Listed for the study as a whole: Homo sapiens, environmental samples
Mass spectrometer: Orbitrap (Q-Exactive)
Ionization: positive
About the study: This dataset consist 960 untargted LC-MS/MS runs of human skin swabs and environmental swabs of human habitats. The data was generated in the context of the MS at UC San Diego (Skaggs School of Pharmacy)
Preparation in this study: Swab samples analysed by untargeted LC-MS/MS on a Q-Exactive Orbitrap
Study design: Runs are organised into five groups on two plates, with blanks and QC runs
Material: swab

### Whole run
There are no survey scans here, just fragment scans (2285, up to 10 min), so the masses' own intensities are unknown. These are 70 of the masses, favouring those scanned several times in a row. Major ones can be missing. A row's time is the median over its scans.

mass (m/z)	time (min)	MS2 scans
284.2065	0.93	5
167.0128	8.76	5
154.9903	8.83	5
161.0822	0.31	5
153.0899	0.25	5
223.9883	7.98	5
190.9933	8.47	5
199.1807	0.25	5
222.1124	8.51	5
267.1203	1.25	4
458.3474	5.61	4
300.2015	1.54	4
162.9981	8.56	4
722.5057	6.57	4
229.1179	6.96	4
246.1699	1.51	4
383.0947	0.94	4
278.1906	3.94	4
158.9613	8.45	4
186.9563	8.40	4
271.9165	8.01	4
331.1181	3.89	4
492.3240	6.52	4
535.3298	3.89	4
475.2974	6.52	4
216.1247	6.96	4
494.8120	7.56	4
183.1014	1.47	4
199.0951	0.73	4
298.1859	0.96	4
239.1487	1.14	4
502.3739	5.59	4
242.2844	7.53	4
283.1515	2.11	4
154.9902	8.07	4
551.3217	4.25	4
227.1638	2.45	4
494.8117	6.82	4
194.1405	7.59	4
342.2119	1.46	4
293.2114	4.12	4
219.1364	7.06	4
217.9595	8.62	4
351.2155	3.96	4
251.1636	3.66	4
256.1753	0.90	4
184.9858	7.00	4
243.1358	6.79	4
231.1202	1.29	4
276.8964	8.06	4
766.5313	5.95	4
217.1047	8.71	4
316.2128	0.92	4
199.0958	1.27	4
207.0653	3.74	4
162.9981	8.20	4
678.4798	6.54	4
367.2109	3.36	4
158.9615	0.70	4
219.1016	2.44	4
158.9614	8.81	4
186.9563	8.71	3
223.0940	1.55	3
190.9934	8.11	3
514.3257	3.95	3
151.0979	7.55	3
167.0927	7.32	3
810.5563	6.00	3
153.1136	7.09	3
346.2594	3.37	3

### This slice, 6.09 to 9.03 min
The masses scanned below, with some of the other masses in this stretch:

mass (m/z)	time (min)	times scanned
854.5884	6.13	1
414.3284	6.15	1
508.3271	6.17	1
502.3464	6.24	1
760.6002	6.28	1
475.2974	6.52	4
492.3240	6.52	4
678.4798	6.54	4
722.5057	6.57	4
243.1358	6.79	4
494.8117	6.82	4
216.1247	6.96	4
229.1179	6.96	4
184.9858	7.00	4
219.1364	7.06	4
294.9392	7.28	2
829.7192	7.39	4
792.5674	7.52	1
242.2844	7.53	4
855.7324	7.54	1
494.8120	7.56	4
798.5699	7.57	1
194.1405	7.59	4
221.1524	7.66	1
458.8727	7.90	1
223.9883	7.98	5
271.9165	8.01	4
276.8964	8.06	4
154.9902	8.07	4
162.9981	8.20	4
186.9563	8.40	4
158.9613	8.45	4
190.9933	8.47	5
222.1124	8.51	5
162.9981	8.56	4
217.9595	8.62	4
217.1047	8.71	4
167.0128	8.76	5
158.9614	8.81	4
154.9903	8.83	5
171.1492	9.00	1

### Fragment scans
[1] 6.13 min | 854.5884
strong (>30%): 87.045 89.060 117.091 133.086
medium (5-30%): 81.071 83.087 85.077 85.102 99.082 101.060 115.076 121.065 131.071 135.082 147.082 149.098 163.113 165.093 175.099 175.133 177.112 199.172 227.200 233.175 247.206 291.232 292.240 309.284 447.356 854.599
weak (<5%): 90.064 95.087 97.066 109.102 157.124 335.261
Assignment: [M+NH4]+ of C43H80O15; a weak lead is CCCCCCCCCc1ccc(OCCOCCOCCOCCOCCOCCOCCOCCOCCOCCOCCOCCOCCOCCO)cc1 or something close to it. Confidence 0.52.
Ranked candidates for C43H80O15 [M+NH4]+: CCCCCCCCCc1ccc(OCCOCCOCCOCCOCCOCCOCCOCCOCCOCCOCCOCCOCCOCCO)cc1 (33%) | CCC(C)CCC(CC)c1ccc(OCCOCCOCCOCCOCCOCCOCCOCCOCCOCCOCCOCCOCCOCCO)cc1 (6%) | CCCCCCC(C)(C)c1ccc(OCCOCCOCCOCCOCCOCCOCCOCCOCCOCCOCCOCCOCCOCCO)cc1 (4%) | something else (57%)
Fragment ions: 291.232 = C19H31O2+ | 247.206 = C17H27O+ | 233.175 = C12H25O4+ | 227.200 = C14H27O2+ | 177.112 = C8H17O4+ | 175.133 = C9H19O3+ | 131.071 = C6H11O3+ | 121.065 = C8H9O+ | 117.091 = C6H13O2+ | 115.076 = C6H11O2+ | 101.060 = C5H9O2+ | 89.060 = C4H9O2+ | 87.045 = C4H7O2+ | 85.102 = C6H13+

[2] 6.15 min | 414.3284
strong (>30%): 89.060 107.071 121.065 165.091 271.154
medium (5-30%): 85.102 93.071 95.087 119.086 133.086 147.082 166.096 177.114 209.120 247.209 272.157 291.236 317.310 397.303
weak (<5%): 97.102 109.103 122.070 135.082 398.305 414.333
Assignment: Low-mass fragments fit 121.065 C8H9O+, 119.086 C9H11+, 107.071 C4H11O3+, 89.060 C4H9O2+, 85.102 C6H13+. Commonly read as 89.060 (polyethylene glycol unit), though other structures fit.

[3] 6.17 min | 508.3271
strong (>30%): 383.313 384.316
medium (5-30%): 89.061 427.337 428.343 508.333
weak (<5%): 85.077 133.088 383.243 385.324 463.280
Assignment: Best ion formula, uncertain: C28H46NO7+. This spectrum alone may not be enough to confirm it.

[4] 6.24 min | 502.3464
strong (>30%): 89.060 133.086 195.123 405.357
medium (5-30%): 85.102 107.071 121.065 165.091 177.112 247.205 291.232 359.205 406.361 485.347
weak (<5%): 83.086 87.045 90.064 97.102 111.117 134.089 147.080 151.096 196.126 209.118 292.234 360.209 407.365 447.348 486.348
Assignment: Low-mass fragments fit 121.065 C8H9O+, 107.071 C4H11O3+, 89.060 C4H9O2+, 85.102 C6H13+. Commonly read as 89.060 (polyethylene glycol unit), though other structures fit.

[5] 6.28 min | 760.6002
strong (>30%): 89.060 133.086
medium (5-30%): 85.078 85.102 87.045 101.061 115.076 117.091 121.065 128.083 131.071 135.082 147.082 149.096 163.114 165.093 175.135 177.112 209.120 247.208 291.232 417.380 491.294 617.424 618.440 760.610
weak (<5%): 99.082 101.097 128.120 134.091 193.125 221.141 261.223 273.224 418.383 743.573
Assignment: Low-mass fragments fit 131.071 C6H11O3+, 121.065 C8H9O+, 117.091 C6H13O2+, 115.076 C6H11O2+, 89.060 C4H9O2+, 87.045 C4H7O2+, 85.102 C6H13+. Commonly read as 89.060 (polyethylene glycol unit), though other structures fit.

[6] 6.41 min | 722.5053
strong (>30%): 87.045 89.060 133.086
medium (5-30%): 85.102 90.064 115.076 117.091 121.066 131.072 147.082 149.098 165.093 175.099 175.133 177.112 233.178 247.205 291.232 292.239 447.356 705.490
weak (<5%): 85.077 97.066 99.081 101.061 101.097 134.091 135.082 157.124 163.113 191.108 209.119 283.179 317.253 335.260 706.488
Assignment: [M+NH4]+ of C37H68O12; a weak lead is CCCCCCCCCc1ccc(OCCOCCOCCOCCOCCOCCOCCOCCOCCOCCOCCO)cc1 or something close to it. Confidence 0.52.
Ranked candidates for C37H68O12 [M+NH4]+: CCCCCCCCCc1ccc(OCCOCCOCCOCCOCCOCCOCCOCCOCCOCCOCCO)cc1 (34%) | CCCCCCC(C)(C)c1ccc(OCCOCCOCCOCCOCCOCCOCCOCCOCCOCCOCCO)cc1 (9%) | CCC(C)CCC(CC)c1ccc(OCCOCCOCCOCCOCCOCCOCCOCCOCCOCCOCCO)cc1 (4%) | something else (53%)
Fragment ions: 291.232 = C19H31O2+ | 247.205 = C17H27O+ | 177.112 = C8H17O4+ | 175.133 = C9H19O3+ | 117.091 = C6H13O2+ | 115.076 = C6H11O2+ | 89.060 = C4H9O2+ | 87.045 = C4H7O2+ | 85.102 = C6H13+

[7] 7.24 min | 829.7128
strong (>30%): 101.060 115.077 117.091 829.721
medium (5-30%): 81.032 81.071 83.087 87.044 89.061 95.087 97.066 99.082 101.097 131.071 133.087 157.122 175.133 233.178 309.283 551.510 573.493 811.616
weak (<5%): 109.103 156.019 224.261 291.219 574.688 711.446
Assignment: Low-mass fragments fit 117.091 C6H13O2+, 101.060 C5H9O2+, 87.044 C4H7O2+.

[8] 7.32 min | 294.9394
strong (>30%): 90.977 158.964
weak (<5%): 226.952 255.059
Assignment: Reads as salt cluster ion. Confidence 0.80.

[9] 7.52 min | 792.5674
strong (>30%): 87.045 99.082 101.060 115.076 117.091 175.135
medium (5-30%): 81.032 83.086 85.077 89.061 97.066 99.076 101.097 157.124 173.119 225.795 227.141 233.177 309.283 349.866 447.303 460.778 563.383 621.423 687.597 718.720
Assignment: Low-mass fragments fit 117.091 C6H13O2+, 115.076 C6H11O2+, 101.060 C5H9O2+, 87.045 C4H7O2+.

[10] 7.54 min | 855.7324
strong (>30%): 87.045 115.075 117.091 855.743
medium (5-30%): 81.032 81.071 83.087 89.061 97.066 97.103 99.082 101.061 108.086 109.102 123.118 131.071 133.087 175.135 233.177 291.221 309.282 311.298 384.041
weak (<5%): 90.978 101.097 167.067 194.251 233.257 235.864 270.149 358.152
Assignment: Best ion formula, uncertain: C53H98NaO6+.

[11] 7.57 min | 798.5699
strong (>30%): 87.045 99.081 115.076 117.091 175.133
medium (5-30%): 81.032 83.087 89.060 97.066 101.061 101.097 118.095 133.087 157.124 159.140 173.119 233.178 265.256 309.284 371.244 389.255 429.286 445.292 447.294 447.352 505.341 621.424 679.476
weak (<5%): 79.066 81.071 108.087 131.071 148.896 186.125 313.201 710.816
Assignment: Low-mass fragments fit 117.091 C6H13O2+, 115.076 C6H11O2+, 99.081 C6H11O+, 89.060 C4H9O2+, 87.045 C4H7O2+. Commonly read as 89.060 (polyethylene glycol unit), though other structures fit.

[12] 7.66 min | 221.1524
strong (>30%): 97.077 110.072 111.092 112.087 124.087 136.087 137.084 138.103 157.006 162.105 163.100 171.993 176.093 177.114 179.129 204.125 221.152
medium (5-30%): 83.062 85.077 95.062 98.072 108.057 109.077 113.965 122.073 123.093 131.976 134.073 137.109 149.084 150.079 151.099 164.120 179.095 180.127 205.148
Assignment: Losses from the precursor: NH3 to 204.125. Low-mass fragments fit 138.103 C7H12N3+, 136.087 C7H10N3+, 124.087 C6H10N3+.

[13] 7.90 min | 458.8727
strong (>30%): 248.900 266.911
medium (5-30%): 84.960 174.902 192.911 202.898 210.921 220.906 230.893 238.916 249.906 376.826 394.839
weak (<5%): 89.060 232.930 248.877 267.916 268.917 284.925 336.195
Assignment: Reads as inorganic or metal-containing ion. Confidence 0.80.

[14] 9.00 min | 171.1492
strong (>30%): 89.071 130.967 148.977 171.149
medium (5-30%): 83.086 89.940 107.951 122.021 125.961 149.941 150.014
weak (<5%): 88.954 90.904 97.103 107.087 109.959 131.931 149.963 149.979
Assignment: The ion is C9H19N2O+. A better scan would help confirm this. Much of the strong signal is not assigned to this ion.

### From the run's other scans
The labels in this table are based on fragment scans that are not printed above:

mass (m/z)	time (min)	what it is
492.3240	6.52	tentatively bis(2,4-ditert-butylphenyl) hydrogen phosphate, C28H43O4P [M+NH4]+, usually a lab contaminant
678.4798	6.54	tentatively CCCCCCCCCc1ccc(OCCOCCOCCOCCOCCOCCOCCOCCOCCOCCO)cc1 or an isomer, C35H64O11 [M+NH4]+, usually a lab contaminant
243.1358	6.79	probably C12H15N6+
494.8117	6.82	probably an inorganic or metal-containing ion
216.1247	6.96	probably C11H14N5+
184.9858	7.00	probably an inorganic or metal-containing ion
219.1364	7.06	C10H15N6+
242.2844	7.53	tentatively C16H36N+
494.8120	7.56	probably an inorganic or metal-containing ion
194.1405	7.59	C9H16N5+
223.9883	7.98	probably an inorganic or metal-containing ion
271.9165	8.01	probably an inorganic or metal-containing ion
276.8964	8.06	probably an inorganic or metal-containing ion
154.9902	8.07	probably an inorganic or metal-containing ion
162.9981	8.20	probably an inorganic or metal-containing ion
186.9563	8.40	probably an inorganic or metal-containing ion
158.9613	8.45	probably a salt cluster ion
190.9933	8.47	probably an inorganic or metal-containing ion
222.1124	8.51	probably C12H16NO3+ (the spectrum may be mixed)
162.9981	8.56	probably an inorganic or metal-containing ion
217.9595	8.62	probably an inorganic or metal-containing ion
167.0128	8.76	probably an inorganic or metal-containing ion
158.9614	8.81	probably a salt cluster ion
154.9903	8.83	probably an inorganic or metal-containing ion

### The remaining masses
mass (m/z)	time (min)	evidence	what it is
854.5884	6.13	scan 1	tentatively CCCCCCCCCc1ccc(OCCOCCOCCOCCOCCOCCOCCOCCOCCOCCOCCOCCOCCOCCO)cc1 or an isomer, C43H80O15 [M+NH4]+, usually a lab contaminant
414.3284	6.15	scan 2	unlabelled
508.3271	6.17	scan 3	tentatively C28H46NO7+
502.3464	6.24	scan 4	unlabelled
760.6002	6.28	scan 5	unlabelled
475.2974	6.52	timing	probably [M+H]+ of the molecule that gives 492.3240 (C28H43O4P), usually a lab contaminant
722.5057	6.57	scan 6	tentatively CCCCCCCCCc1ccc(OCCOCCOCCOCCOCCOCCOCCOCCOCCOCCOCCO)cc1 or an isomer, C37H68O12 [M+NH4]+, usually a lab contaminant
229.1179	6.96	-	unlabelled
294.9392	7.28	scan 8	probably a salt cluster ion
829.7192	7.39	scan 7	unlabelled
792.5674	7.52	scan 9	unlabelled
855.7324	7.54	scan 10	perhaps an isotope peak of C53H98NaO6+
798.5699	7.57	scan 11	unlabelled
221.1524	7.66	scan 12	unlabelled
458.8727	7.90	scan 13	probably an inorganic or metal-containing ion
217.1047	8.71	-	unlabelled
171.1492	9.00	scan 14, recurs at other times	probably C9H19N2O+ (the spectrum may be mixed) (perhaps background, or a peak's tail)

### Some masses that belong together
- At 6.52 min, 2 masses probably come from one molecule, tentatively bis(2,4-ditert-butylphenyl) hydrogen phosphate (C28H43O4P), usually a lab contaminant: 492.3240 [M+NH4]+ and 475.2974 [M+H]+.